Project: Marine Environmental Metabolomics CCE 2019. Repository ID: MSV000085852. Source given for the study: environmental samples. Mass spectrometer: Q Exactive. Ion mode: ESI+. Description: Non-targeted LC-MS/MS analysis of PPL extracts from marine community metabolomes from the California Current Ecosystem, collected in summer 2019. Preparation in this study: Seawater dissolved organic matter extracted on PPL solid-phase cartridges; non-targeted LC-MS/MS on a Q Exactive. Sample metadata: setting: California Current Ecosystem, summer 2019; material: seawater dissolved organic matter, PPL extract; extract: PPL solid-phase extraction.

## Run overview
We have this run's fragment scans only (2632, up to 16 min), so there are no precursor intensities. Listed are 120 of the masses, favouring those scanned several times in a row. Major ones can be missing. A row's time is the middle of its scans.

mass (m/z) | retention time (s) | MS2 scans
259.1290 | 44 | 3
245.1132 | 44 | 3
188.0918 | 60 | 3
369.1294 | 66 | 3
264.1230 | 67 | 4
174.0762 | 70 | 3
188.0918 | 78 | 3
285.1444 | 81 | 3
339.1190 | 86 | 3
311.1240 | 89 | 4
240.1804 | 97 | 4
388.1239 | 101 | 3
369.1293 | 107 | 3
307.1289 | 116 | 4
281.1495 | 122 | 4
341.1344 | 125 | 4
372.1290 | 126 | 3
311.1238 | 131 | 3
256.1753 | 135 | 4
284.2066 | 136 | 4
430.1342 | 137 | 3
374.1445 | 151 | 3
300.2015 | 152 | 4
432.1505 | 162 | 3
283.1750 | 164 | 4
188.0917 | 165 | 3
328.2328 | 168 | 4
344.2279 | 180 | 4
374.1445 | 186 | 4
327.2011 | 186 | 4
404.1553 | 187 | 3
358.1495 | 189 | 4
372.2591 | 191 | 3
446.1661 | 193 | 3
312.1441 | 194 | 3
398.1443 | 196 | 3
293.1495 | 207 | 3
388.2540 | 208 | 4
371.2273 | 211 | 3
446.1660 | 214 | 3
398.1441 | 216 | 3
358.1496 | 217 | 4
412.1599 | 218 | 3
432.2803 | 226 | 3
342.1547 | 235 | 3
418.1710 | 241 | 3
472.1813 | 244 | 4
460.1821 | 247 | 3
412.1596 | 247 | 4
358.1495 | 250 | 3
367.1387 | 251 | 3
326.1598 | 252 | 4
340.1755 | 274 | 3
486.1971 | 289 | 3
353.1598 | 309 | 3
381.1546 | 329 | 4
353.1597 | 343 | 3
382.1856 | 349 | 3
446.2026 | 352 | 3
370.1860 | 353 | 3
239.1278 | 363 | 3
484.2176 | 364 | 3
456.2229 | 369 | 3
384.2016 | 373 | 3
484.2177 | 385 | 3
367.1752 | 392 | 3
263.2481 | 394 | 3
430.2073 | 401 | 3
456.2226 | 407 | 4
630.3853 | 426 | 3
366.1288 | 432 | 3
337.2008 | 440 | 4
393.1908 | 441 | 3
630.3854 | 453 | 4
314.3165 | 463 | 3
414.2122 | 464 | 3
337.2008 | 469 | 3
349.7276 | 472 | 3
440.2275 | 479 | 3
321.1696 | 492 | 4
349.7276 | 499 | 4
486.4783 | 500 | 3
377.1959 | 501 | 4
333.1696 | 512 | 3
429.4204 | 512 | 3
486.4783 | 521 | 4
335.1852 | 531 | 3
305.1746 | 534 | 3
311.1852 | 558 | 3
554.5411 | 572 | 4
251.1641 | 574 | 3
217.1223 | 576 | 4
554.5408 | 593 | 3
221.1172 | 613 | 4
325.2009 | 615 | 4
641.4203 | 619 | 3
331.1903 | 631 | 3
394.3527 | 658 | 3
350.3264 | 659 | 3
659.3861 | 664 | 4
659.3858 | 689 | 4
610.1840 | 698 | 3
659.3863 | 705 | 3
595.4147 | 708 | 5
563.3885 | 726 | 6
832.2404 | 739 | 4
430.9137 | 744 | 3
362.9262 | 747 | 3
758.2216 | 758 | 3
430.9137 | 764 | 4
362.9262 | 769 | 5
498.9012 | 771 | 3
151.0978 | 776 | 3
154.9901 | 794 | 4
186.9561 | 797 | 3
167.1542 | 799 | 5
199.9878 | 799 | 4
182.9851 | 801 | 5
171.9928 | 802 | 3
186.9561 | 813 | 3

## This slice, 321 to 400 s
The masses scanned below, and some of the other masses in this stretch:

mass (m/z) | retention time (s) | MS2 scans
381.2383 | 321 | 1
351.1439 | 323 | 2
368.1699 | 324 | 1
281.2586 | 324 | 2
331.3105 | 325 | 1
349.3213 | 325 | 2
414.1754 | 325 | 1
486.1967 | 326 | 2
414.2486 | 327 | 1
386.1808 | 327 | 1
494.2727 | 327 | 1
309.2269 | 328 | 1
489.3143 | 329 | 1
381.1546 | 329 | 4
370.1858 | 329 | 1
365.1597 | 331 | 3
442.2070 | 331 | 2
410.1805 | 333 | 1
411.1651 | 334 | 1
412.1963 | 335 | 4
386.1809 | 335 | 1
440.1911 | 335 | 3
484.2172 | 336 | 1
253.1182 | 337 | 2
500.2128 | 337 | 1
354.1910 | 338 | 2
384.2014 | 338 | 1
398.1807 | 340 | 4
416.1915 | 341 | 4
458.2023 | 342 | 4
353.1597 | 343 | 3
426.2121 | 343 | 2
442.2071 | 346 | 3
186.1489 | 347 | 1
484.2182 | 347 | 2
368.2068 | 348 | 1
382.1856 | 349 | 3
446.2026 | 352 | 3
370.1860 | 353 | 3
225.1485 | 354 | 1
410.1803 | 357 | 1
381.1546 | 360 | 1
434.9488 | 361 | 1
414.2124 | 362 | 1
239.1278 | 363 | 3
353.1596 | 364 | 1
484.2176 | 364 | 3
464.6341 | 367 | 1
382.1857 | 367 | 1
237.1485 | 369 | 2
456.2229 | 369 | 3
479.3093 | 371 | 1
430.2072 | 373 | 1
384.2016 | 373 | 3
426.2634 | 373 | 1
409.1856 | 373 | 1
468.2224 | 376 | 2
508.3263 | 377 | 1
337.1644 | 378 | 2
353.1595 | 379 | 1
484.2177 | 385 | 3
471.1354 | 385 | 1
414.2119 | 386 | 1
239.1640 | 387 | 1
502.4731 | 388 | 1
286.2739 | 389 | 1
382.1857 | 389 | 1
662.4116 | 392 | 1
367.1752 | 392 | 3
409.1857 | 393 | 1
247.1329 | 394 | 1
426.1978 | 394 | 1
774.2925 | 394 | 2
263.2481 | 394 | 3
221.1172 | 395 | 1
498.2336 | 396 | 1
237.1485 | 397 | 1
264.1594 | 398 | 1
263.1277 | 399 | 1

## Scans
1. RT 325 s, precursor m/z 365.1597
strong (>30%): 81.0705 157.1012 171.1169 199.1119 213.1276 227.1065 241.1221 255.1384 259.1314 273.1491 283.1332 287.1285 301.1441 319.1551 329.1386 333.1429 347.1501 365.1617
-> Likely formula C19H24O7 ([M+H]+, ion C19H25O7+). Estimated probability 0.94.
Fragment ions:
  81.0705: C6H9+
  157.1012: C12H13+
  171.1169: C13H15+ (C6H10O7 lost)
  199.1119: C14H15O+ (C5H10O6 lost)
  213.1276: C15H17O+ (C4H8O6 lost)
  227.1065: C15H15O2+ (C4H10O5 lost)
  241.1221: C16H17O2+ (C3H8O5 lost)
  255.1384: C17H19O2+ (C2H6O5 lost)
  273.1491: C17H21O3+ (C2H4O4 lost)
  283.1332: C18H19O3+
  287.1285: C17H19O4+ (C2H6O3 lost)
  301.1441: C18H21O4+ (CH2O2 + H2O lost)
  319.1551: C18H23O5+ (CH2O2 lost)
  329.1386: C19H21O5+ (2 H2O lost)
  347.1501: C19H23O6+ (H2O lost)
  365.1617: C19H25O7+ (precursor)

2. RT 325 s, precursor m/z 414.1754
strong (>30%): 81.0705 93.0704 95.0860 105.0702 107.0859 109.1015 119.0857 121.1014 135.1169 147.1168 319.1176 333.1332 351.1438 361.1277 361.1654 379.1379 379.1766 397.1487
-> Likely formula C19H24O9 ([M+NH4]+, ion C19H28NO9+). Estimated probability 0.99.
Fragment ions:
  81.0705: C6H9+
  93.0704: C7H9+
  95.0860: C7H11+
  105.0702: C8H9+
  107.0859: C8H11+
  109.1015: C8H13+
  119.0857: C9H11+
  121.1014: C9H13+
  135.1169: C10H15+
  147.1168: C11H15+

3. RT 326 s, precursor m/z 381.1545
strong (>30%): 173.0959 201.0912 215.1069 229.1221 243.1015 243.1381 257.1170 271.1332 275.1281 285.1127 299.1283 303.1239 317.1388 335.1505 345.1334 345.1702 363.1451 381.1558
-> The ion is C19H25O8+. Estimated probability 1.00.
Fragment ions:
  173.0959: C12H13O+
  201.0912: C13H13O2+ (C6H12O6 lost)
  215.1069: C14H15O2+ (C5H10O6 lost)
  229.1221: C15H17O2+ (C4H8O6 lost)
  243.1015: C15H15O3+ (C4H10O5 lost)
  243.1381: C16H19O2+ (C3H6O6 lost)
  271.1332: C17H19O3+ (C2H6O5 lost)
  275.1281: C16H19O4+ (C3H6O4 lost)
  285.1127: C17H17O4+
  299.1283: C18H19O4+
  303.1239: C17H19O5+ (C2H6O3 lost)
  317.1388: C18H21O5+ (CH2O2 + H2O lost)
  335.1505: C18H23O6+ (CH2O2 lost)
  345.1334: C19H21O6+ (2 H2O lost)
  363.1451: C19H23O7+ (H2O lost)
  381.1558: C19H25O8+ (precursor)

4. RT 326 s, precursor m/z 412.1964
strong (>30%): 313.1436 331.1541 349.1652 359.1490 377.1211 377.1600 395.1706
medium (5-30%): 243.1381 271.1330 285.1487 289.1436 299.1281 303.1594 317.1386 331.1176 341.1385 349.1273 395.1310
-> Likely formula C20H26O8 ([M+NH4]+, ion C20H30NO8+). Estimated probability 0.96.
Fragment ions:
  243.1381: C16H19O2+ (C4H11NO6 lost)
  271.1330: C17H19O3+
  285.1487: C18H21O3+
  289.1436: C17H21O4+ (C3H9NO4 lost)
  299.1281: C18H19O4+
  303.1594: C18H23O4+ (C2H7NO4 lost)
  313.1436: C19H21O4+
  317.1386: C18H21O5+
  331.1541: C19H23O5+
  341.1385: C20H21O5+
  349.1652: C19H25O6+ (CH5NO2 lost)
  359.1490: C20H23O6+ (2 H2O + NH3 lost)
  377.1600: C20H25O7+ (H2O + NH3 lost)
  395.1706: C20H27O8+ (NH3 lost)

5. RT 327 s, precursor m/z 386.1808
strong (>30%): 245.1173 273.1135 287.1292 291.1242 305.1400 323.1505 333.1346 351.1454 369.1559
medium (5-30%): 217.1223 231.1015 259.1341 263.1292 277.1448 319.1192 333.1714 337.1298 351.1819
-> Likely formula C18H24O8 ([M+NH4]+, ion C18H28NO8+). Estimated probability 0.98.
Fragment ions:
  217.1223: C14H17O2+ (C4H11NO6 lost)
  245.1173: C15H17O3+
  259.1341: C16H19O3+
  263.1292: C15H19O4+ (C3H9NO4 lost)
  273.1135: C16H17O4+
  277.1448: C16H21O4+ (C2H7NO4 lost)
  287.1292: C17H19O4+
  291.1242: C16H19O5+
  305.1400: C17H21O5+
  319.1192: C17H19O6+
  323.1505: C17H23O6+ (CH5NO2 lost)
  333.1346: C18H21O6+ (2 H2O + NH3 lost)
  337.1298: C17H21O7+
  351.1454: C18H23O7+ (H2O + NH3 lost)
  369.1559: C18H25O8+ (NH3 lost)

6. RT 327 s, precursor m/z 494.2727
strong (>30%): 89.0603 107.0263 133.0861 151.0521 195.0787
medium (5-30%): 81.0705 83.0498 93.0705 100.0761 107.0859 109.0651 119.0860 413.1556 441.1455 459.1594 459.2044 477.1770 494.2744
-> The ion is C20H45ClNO10+. Estimated probability 0.97. Class: Organooxygen compounds.
Fragment ions:
  81.0705: C6H9+
  83.0498: C5H7O+
  89.0603: C4H9O2+
  93.0705: C7H9+
  107.0263: C4H8ClO+
  107.0859: C8H11+
  109.0651: C7H9O+
  119.0860: C9H11+
  151.0521: C6H12ClO2+
  195.0787: C8H16ClO3+
  494.2744: C20H45ClNO10+ (precursor)

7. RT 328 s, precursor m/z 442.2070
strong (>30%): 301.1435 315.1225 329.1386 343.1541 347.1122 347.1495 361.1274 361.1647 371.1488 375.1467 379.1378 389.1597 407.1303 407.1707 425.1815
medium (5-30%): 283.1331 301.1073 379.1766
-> The ion is C21H32NO9+. Estimated probability 0.99.
Fragment ions:
  283.1331: C18H19O3+
  301.1435: C18H21O4+
  329.1386: C19H21O5+
  343.1541: C20H23O5+
  347.1495: C19H23O6+
  361.1647: C20H25O6+
  379.1766: C20H27O7+ (CH5NO2 lost)
  389.1597: C21H25O7+ (2 H2O + NH3 lost)
  407.1707: C21H27O8+ (H2O + NH3 lost)
  425.1815: C21H29O9+ (NH3 lost)

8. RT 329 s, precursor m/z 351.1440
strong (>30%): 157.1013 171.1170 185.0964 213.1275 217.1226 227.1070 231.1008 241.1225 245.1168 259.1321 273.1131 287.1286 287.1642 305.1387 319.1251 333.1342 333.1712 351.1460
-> The ion is C18H23O7+. Estimated probability 1.00.
Fragment ions:
  157.1013: C12H13+ (C6H10O7 lost)
  171.1170: C13H15+ (C5H8O7 lost)
  185.0964: C13H13O+ (C5H10O6 lost)
  213.1275: C15H17O+ (C3H6O6 lost)
  217.1226: C14H17O2+ (C4H6O5 lost)
  227.1070: C15H15O2+ (C3H8O5 lost)
  241.1225: C16H17O2+ (C2H6O5 lost)
  273.1131: C16H17O4+ (C2H6O3 lost)
  287.1286: C17H19O4+ (CH2O2 + H2O lost)
  305.1387: C17H21O5+ (CH2O2 lost)
  333.1342: C18H21O6+ (H2O lost)
  351.1460: C18H23O7+ (precursor)

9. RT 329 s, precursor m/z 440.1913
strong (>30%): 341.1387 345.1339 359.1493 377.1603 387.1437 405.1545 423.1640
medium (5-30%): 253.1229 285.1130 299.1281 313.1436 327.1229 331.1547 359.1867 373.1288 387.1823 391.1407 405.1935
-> Likely formula C21H26O9 ([M+NH4]+, ion C21H30NO9+). Estimated probability 0.97.
Fragment ions:
  299.1281: C18H19O4+
  313.1436: C19H21O4+
  327.1229: C19H19O5+
  331.1547: C19H23O5+ (C2H7NO4 lost)
  341.1387: C20H21O5+
  345.1339: C19H21O6+
  359.1493: C20H23O6+
  373.1288: C20H21O7+
  377.1603: C20H25O7+ (CH5NO2 lost)
  391.1407: C20H23O8+
  405.1545: C21H25O8+ (H2O + NH3 lost)

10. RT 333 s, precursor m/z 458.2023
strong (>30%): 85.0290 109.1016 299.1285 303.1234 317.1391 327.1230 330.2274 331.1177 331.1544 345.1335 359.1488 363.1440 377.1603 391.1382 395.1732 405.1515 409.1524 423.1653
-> Likely formula C21H28O10 ([M+NH4]+, ion C21H32NO10+). Estimated probability 0.95.
Fragment ions:
  85.0290: C4H5O2+
  109.1016: C8H13+
  299.1285: C18H19O4+
  317.1391: C18H21O5+
  327.1230: C19H19O5+
  331.1177: C18H19O6+
  331.1544: C19H23O5+
  345.1335: C19H21O6+
  363.1440: C19H23O7+
  377.1603: C20H25O7+
  423.1653: C21H27O9+ (H2O + NH3 lost)

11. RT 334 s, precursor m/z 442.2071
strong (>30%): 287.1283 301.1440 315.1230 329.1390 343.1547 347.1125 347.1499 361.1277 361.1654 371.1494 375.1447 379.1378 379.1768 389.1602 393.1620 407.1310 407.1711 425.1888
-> Likely formula C21H28O9 ([M+NH4]+, ion C21H32NO9+). Estimated probability 0.98.
Fragment ions:
  301.1440: C18H21O4+
  315.1230: C18H19O5+
  329.1390: C19H21O5+
  343.1547: C20H23O5+
  347.1499: C19H23O6+
  361.1654: C20H25O6+
  371.1494: C21H23O6+
  375.1447: C20H23O7+
  379.1768: C20H27O7+ (CH5NO2 lost)
  389.1602: C21H25O7+ (2 H2O + NH3 lost)
  407.1711: C21H27O8+ (H2O + NH3 lost)

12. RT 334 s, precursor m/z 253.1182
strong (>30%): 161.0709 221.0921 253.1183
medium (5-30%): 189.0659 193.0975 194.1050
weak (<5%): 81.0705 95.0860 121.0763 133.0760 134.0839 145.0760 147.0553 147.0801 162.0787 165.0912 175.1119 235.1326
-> Likely formula C12H16N2O4 ([M+H]+, ion C12H17N2O4+). Estimated probability 0.99.
Chance of each structure for C12H16N2O4 [M+H]+:
  methyl 3-[5-(3-methoxy-3-oxopropyl)pyrazin-2-yl]propanoate, COC(=O)CCc1cnc(CCC(=O)OC)cn1: 11%
  none of these: 89%
Fragment ions:
  81.0705: C6H9+ (C6H8N2O4 lost)
  133.0760: C8H9N2+ (C4H8O4 lost)
  147.0553: C8H7N2O+ (C4H10O3 lost)
  161.0709: C9H9N2O+ (C3H8O3 lost)
  189.0659: C10H9N2O2+
  193.0975: C10H13N2O2+ (C2H4O2 lost)
  194.1050: C10H14N2O2+•
  221.0921: C11H13N2O3+ (CH4O lost)
  253.1183: C12H17N2O4+ (precursor)

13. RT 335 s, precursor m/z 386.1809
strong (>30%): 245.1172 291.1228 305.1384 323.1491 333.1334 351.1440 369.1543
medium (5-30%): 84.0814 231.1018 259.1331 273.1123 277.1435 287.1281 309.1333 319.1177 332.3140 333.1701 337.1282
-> Likely formula C18H24O8 ([M+NH4]+, ion C18H28NO8+). Estimated probability 0.97.
Fragment ions:
  245.1172: C15H17O3+
  259.1331: C16H19O3+
  273.1123: C16H17O4+
  277.1435: C16H21O4+ (C2H7NO4 lost)
  287.1281: C17H19O4+
  291.1228: C16H19O5+
  305.1384: C17H21O5+
  309.1333: C16H21O6+ (C2H7NO2 lost)
  319.1177: C17H19O6+
  323.1491: C17H23O6+ (CH5NO2 lost)
  333.1334: C18H21O6+ (2 H2O + NH3 lost)
  337.1282: C17H21O7+
  351.1440: C18H23O7+ (H2O + NH3 lost)

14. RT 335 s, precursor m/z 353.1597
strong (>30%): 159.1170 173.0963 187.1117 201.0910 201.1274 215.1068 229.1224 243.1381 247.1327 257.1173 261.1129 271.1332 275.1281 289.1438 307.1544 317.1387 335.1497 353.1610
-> The ion is C18H25O7+. Estimated probability 1.00.
Fragment ions:
  159.1170: C12H15+ (C6H10O7 lost)
  173.0963: C12H13O+ (C6H12O6 lost)
  187.1117: C13H15O+ (C5H10O6 lost)
  201.0910: C13H13O2+ (C5H12O5 lost)
  201.1274: C14H17O+ (C4H8O6 lost)
  215.1068: C14H15O2+ (C4H10O5 lost)
  229.1224: C15H17O2+ (C3H8O5 lost)
  243.1381: C16H19O2+ (C2H6O5 lost)
  247.1327: C15H19O3+ (C3H6O4 lost)
  257.1173: C16H17O3+
  261.1129: C15H17O4+ (C3H8O3 lost)
  271.1332: C17H19O3+
  275.1281: C16H19O4+ (C2H6O3 lost)
  289.1438: C17H21O4+ (CH2O2 + H2O lost)
  307.1544: C17H23O5+ (CH2O2 lost)
  317.1387: C18H21O5+ (2 H2O lost)
  335.1497: C18H23O6+ (H2O lost)
  353.1610: C18H25O7+ (precursor)

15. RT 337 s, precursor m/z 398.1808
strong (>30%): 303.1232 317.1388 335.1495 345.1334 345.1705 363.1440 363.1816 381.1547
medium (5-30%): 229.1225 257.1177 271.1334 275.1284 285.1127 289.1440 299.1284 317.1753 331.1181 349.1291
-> Likely formula C19H24O8 ([M+NH4]+, ion C19H28NO8+). Estimated probability 0.98.
Fragment ions:
  229.1225: C15H17O2+ (C4H11NO6 lost)
  257.1177: C16H17O3+
  271.1334: C17H19O3+
  275.1284: C16H19O4+ (C3H9NO4 lost)
  285.1127: C17H17O4+
  289.1440: C17H21O4+ (C2H7NO4 lost)
  299.1284: C18H19O4+
  303.1232: C17H19O5+
  317.1388: C18H21O5+
  331.1181: C18H19O6+
  335.1495: C18H23O6+ (CH5NO2 lost)
  345.1334: C19H21O6+ (2 H2O + NH3 lost)
  349.1291: C18H21O7+
  363.1440: C19H23O7+ (H2O + NH3 lost)
  381.1547: C19H25O8+ (NH3 lost)

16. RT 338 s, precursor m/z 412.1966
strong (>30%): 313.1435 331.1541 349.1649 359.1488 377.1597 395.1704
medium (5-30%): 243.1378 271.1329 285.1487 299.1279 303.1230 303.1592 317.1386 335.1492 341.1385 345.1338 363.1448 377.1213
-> Likely formula C20H26O8 ([M+NH4]+, ion C20H30NO8+). Estimated probability 0.96.
Fragment ions:
  243.1378: C16H19O2+ (C4H11NO6 lost)
  271.1329: C17H19O3+
  285.1487: C18H21O3+
  299.1279: C18H19O4+
  303.1230: C17H19O5+
  303.1592: C18H23O4+ (C2H7NO4 lost)
  313.1435: C19H21O4+
  317.1386: C18H21O5+
  331.1541: C19H23O5+
  335.1492: C18H23O6+ (C2H7NO2 lost)
  341.1385: C20H21O5+
  345.1338: C19H21O6+
  349.1649: C19H25O6+ (CH5NO2 lost)
  363.1448: C19H23O7+
  377.1597: C20H25O7+ (H2O + NH3 lost)
  395.1704: C20H27O8+ (NH3 lost)

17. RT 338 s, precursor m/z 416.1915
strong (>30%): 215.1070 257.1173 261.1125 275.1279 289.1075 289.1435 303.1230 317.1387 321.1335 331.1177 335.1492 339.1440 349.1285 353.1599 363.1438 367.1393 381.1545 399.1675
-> Likely formula C19H26O9 ([M+NH4]+, ion C19H30NO9+). Estimated probability 0.97.
Fragment ions:
  215.1070: C14H15O2+
  257.1173: C16H17O3+
  275.1279: C16H19O4+
  289.1075: C16H17O5+
  289.1435: C17H21O4+
  303.1230: C17H19O5+
  317.1387: C18H21O5+
  321.1335: C17H21O6+
  331.1177: C18H19O6+
  335.1492: C18H23O6+
  339.1440: C17H23O7+ (C2H7NO2 lost)
  349.1285: C18H21O7+
  353.1599: C18H25O7+ (CH5NO2 lost)
  367.1393: C18H23O8+
  381.1545: C19H25O8+ (H2O + NH3 lost)

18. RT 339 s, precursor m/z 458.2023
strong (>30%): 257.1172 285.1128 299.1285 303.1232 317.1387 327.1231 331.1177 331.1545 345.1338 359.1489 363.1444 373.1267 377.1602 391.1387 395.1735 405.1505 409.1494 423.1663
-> Likely formula C21H28O10 ([M+NH4]+, ion C21H32NO10+). Estimated probability 0.98.
Fragment ions:
  299.1285: C18H19O4+
  317.1387: C18H21O5+
  327.1231: C19H19O5+
  331.1177: C18H19O6+
  331.1545: C19H23O5+
  345.1338: C19H21O6+
  363.1444: C19H23O7+
  377.1602: C20H25O7+
  409.1494: C20H25O9+
  423.1663: C21H27O9+ (H2O + NH3 lost)

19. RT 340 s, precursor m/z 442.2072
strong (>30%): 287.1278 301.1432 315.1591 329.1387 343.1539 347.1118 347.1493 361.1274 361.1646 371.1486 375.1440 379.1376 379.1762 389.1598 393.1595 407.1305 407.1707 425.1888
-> Likely formula C21H28O9 ([M+NH4]+, ion C21H32NO9+). Estimated probability 0.98.
Fragment ions:
  315.1591: C19H23O4+
  329.1387: C19H21O5+
  347.1493: C19H23O6+
  361.1646: C20H25O6+
  375.1440: C20H23O7+
  379.1762: C20H27O7+ (CH5NO2 lost)
  389.1598: C21H25O7+ (2 H2O + NH3 lost)
  407.1707: C21H27O8+ (H2O + NH3 lost)

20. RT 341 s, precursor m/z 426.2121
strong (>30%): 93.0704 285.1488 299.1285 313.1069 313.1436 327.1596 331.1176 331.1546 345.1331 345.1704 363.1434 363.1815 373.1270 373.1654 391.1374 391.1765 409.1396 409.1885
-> Likely formula C21H28O8 ([M+NH4]+, ion C21H32NO8+). Estimated probability 0.95.
Fragment ions:
  93.0704: C7H9+
  285.1488: C18H21O3+
  299.1285: C18H19O4+
  313.1436: C19H21O4+
  327.1596: C20H23O4+
  331.1176: C18H19O6+
  331.1546: C19H23O5+
  345.1704: C20H25O5+
  363.1815: C20H27O6+ (CH5NO2 lost)
  373.1654: C21H25O6+ (2 H2O + NH3 lost)
  391.1765: C21H27O7+ (H2O + NH3 lost)

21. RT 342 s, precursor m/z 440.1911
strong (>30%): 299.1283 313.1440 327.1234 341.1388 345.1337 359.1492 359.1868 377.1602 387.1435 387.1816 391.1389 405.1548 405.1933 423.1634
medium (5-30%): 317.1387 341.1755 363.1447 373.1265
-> Likely formula C21H26O9 ([M+NH4]+, ion C21H30NO9+). Estimated probability 0.96.
Fragment ions:
  299.1283: C18H19O4+
  313.1440: C19H21O4+
  317.1387: C18H21O5+ (C3H9NO4 lost)
  327.1234: C19H19O5+
  341.1388: C20H21O5+
  345.1337: C19H21O6+
  359.1492: C20H23O6+
  363.1447: C19H23O7+ (C2H7NO2 lost)
  377.1602: C20H25O7+ (CH5NO2 lost)
  391.1389: C20H23O8+
  405.1548: C21H25O8+ (H2O + NH3 lost)

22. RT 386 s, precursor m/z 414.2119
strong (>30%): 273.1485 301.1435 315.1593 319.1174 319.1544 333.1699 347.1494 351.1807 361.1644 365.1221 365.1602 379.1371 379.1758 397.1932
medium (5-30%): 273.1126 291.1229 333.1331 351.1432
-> Likely formula C20H28O8 ([M+NH4]+, ion C20H32NO8+). Estimated probability 0.98.
Fragment ions:
  273.1485: C17H21O3+
  301.1435: C18H21O4+
  315.1593: C19H23O4+
  319.1544: C18H23O5+
  333.1699: C19H25O5+
  347.1494: C19H23O6+
  351.1807: C19H27O6+ (CH5NO2 lost)
  365.1602: C19H25O7+
  379.1758: C20H27O7+ (H2O + NH3 lost)

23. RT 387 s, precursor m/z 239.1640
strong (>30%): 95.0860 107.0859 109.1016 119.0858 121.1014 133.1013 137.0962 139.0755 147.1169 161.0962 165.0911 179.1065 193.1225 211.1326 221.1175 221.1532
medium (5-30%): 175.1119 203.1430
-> The ion is C14H23O3+. Estimated probability 0.99.
Fragment ions:
  95.0860: C7H11+ (C7H12O3 lost)
  107.0859: C8H11+ (C6H12O3 lost)
  109.1016: C8H13+ (C6H10O3 lost)
  119.0858: C9H11+ (C5H12O3 lost)
  121.1014: C9H13+ (C5H10O3 lost)
  137.0962: C9H13O+ (C5H10O2 lost)
  139.0755: C8H11O2+ (C6H12O lost)
  147.1169: C11H15+ (C3H8O3 lost)
  161.0962: C11H13O+
  165.0911: C10H13O2+ (C4H10O lost)
  175.1119: C12H15O+
  179.1065: C11H15O2+ (C3H8O lost)
  193.1225: C12H17O2+ (C2H6O lost)
  203.1430: C14H19O+ (2 H2O lost)
  211.1326: C12H19O3+ (C2H4 lost)

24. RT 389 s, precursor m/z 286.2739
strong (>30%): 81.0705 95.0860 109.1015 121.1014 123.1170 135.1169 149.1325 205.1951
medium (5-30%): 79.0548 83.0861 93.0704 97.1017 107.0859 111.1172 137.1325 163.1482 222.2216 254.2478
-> The ion is C17H36NO2+. Estimated probability 0.99.
Fragment ions:
  79.0548: C6H7+
  81.0705: C6H9+
  83.0861: C6H11+
  93.0704: C7H9+
  95.0860: C7H11+
  97.1017: C7H13+ (C10H23NO2 lost)
  107.0859: C8H11+
  109.1015: C8H13+
  111.1172: C8H15+ (C9H21NO2 lost)
  121.1014: C9H13+
  123.1170: C9H15+
  135.1169: C10H15+
  137.1325: C10H17+
  149.1325: C11H17+
  205.1951: C15H25+
  222.2216: C15H28N+
  254.2478: C16H32NO+ (CH4O lost)

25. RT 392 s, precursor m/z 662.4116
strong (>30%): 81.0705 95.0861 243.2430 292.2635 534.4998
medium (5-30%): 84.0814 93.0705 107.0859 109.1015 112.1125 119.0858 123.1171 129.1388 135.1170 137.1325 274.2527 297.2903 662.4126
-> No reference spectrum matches. No confident formula. Low-mass fragments fit 137.1325 C10H17+, 135.1170 C10H15+, 129.1388 C7H17N2+, 123.1171 C9H15+, 119.0858 C9H11+, 112.1125 C7H14N+, 109.1015 C8H13+, 107.0859 C8H11+, 95.0861 C7H11+, 93.0705 C7H9+, 84.0814 C5H10N+, 81.0705 C6H9+. Possible markers: 84.0814 (lysine or pipecolate immonium).

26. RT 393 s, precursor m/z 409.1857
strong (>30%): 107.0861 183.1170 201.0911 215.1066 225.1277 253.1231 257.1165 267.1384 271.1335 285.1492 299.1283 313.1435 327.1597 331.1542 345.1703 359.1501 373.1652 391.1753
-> Likely formula C21H28O8 ([M+H]+, ion C21H29O8+). Estimated probability 0.92.
Chance of each structure for C21H28O8 [M+H]+:
  COC1=C(C)C2(O)CC(=O)OC3CC4C(C)C(O)C(O)C(=O)C4(C)C(C1=O)C32C (in silico): 12%
  COC1=CC(=O)C2CC3OC(=O)CC4C(C)(O)C(OC)C(O)C(C2(C)C1=O)C34C: 8%
  none of these: 80%
Fragment ions:
  107.0861: C8H11+
  183.1170: C14H15+
  201.0911: C13H13O2+
  215.1066: C14H15O2+ (C7H14O6 lost)
  225.1277: C16H17O+ (C5H12O7 lost)
  267.1384: C18H19O2+
  271.1335: C17H19O3+ (C4H10O5 lost)
  285.1492: C18H21O3+ (C3H8O5 lost)
  299.1283: C18H19O4+
  313.1435: C19H21O4+
  327.1597: C20H23O4+
  331.1542: C19H23O5+ (C2H6O3 lost)
  345.1703: C20H25O5+ (CH2O2 + H2O lost)
  359.1501: C20H23O6+
  373.1652: C21H25O6+ (2 H2O lost)
  391.1753: C21H27O7+ (H2O lost)

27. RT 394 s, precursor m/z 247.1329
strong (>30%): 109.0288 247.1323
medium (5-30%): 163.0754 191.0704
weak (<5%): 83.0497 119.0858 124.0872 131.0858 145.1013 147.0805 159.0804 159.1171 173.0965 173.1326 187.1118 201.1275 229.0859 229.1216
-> The ion is C15H19O3+. Estimated probability 1.00.
Fragment ions:
  109.0288: C6H5O2+ (C9H14O lost)
  163.0754: C10H11O2+ (C5H8O lost)
  191.0704: C11H11O3+ (C4H8 lost)
  247.1323: C15H19O3+ (precursor)

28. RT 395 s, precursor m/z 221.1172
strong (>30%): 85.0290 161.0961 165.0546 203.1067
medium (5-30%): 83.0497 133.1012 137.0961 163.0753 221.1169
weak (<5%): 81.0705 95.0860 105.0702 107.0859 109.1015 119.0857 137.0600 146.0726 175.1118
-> The ion is C13H17O3+. Estimated probability 1.00.
Fragment ions:
  83.0497: C5H7O+ (C8H10O2 lost)
  85.0290: C4H5O2+ (C9H12O lost)
  137.0961: C9H13O+ (C4H4O2 lost)
  161.0961: C11H13O+ (C2H4O2 lost)
  163.0753: C10H11O2+ (C3H6O lost)
  165.0546: C9H9O3+ (C4H8 lost)
  203.1067: C13H15O2+ (H2O lost)
  221.1169: C13H17O3+ (precursor)

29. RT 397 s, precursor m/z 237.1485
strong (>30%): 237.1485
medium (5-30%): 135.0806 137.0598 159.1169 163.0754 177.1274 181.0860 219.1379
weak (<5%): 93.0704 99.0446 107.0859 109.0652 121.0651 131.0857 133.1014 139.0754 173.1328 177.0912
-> Likely formula C14H20O3 ([M+H]+, ion C14H21O3+). Estimated probability 0.90.
Fragment ions:
  93.0704: C7H9+ (C7H12O3 lost)
  99.0446: C5H7O2+ (C9H14O lost)
  107.0859: C8H11+ (C6H10O3 lost)
  109.0652: C7H9O+ (C7H12O2 lost)
  121.0651: C8H9O+ (C6H12O2 lost)
  131.0857: C10H11+ (C4H10O3 lost)
  135.0806: C9H11O+ (C5H10O2 lost)
  137.0598: C8H9O2+ (C6H12O lost)
  139.0754: C8H11O2+ (C6H10O lost)
  159.1169: C12H15+ (C2H6O3 lost)
  163.0754: C10H11O2+ (C4H10O lost)
  173.1328: C13H17+ (CH2O2 + H2O lost)
  177.0912: C11H13O2+ (C3H8O lost)
  177.1274: C12H17O+ (C2H4O2 lost)
  181.0860: C10H13O3+ (C4H8 lost)
  219.1379: C14H19O2+ (H2O lost)
  237.1485: C14H21O3+ (precursor)

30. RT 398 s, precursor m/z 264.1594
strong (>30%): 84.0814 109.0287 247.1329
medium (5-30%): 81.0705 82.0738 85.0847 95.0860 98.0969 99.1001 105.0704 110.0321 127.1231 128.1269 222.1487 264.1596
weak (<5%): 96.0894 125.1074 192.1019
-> The ion is C15H22NO3+. Estimated probability 0.99.
Fragment ions:
  81.0705: C6H9+ (C9H13NO3 lost)
  84.0814: C5H10N+ (C10H12O3 lost)
  95.0860: C7H11+ (C8H11NO3 lost)
  98.0969: C6H12N+ (C9H10O3 lost)
  105.0704: C8H9+ (C7H13NO3 lost)
  109.0287: C6H5O2+ (C9H17NO lost)
  192.1019: C11H14NO2+ (C4H8O lost)
  222.1487: C13H20NO2+ (C2H2O lost)
  247.1329: C15H19O3+ (NH3 lost)
  264.1596: C15H22NO3+ (precursor)

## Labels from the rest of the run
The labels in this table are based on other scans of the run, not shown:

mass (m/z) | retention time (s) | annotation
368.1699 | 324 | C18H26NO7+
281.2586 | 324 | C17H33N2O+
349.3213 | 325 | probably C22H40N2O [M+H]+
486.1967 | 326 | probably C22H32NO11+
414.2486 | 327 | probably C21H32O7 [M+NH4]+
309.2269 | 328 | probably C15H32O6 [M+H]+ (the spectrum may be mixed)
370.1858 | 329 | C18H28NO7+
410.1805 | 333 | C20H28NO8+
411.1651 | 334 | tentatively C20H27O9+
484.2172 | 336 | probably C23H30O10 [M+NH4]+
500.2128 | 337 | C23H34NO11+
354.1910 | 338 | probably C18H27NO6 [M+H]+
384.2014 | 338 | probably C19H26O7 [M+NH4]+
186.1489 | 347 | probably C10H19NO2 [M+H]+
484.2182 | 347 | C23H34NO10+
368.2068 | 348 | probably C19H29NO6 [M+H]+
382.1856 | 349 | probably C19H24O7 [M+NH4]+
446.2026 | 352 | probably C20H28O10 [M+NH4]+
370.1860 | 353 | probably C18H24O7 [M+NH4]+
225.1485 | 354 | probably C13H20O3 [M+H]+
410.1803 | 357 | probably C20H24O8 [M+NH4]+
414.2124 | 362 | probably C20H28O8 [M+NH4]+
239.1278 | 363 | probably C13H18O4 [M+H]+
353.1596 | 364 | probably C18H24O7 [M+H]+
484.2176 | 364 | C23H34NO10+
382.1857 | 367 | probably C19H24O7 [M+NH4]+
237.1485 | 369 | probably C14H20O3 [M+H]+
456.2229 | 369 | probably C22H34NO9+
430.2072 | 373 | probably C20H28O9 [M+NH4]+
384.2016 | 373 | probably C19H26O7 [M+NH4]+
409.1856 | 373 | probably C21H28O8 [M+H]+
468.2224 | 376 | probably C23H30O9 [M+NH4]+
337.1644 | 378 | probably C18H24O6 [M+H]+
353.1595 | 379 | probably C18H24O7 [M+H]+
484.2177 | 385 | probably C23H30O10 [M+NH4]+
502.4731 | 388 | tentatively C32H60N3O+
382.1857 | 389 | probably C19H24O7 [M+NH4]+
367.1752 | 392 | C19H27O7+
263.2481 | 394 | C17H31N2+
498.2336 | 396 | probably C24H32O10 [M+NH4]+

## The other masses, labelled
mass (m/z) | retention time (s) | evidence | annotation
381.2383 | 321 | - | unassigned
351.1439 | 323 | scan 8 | C18H23O7+
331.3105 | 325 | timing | probably [M+H-H2O]+ of the molecule that gives 349.3213 (C22H40N2O)
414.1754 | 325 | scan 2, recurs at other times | probably C19H24O9 [M+NH4]+ (perhaps background, or a peak's tail)
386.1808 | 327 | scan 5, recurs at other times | probably C18H24O8 [M+NH4]+ (perhaps background, or a peak's tail)
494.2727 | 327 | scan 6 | C20H45ClNO10+, in a PEG-type series, so probably a contaminant
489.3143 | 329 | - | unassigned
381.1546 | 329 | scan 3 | C19H25O8+
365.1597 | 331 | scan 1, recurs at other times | probably C19H24O7 [M+H]+ (perhaps background, or a peak's tail)
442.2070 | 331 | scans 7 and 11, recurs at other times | probably C21H28O9 [M+NH4]+ (perhaps background, or a peak's tail)
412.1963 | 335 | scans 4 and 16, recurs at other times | probably C20H26O8 [M+NH4]+ (perhaps background, or a peak's tail)
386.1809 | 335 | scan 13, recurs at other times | probably C18H24O8 [M+NH4]+ (perhaps background, or a peak's tail)
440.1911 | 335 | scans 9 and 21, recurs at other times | probably C21H26O9 [M+NH4]+ (perhaps background, or a peak's tail)
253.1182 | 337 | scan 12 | probably C12H16N2O4 [M+H]+
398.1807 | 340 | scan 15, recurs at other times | probably C19H24O8 [M+NH4]+ (perhaps background, or a peak's tail)
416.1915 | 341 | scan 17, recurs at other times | probably C19H26O9 [M+NH4]+ (perhaps background, or a peak's tail)
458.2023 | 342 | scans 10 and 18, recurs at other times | probably C21H28O10 [M+NH4]+ (perhaps background, or a peak's tail)
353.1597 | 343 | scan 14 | C18H25O7+
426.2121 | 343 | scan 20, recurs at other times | probably C21H28O8 [M+NH4]+ (perhaps background, or a peak's tail)
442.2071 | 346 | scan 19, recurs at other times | probably C21H28O9 [M+NH4]+ (perhaps background, or a peak's tail)
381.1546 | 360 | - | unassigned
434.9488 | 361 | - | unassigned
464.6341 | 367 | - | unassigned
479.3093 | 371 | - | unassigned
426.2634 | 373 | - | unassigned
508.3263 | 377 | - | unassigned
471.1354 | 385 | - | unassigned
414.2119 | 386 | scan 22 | probably C20H28O8 [M+NH4]+
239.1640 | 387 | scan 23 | C14H23O3+
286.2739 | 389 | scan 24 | C17H36NO2+
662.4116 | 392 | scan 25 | unassigned
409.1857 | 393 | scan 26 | probably C21H28O8 [M+H]+
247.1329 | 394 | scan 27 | C15H19O3+
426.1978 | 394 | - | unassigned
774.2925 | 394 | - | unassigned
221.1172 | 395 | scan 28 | C13H17O3+
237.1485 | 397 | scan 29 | probably C14H20O3 [M+H]+
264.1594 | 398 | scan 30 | C15H22NO3+
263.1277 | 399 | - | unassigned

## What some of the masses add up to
- At 325 s, 2 masses probably come from one molecule, C22H40N2O: 349.3213 [M+H]+ and 331.3105 [M+H-H2O]+.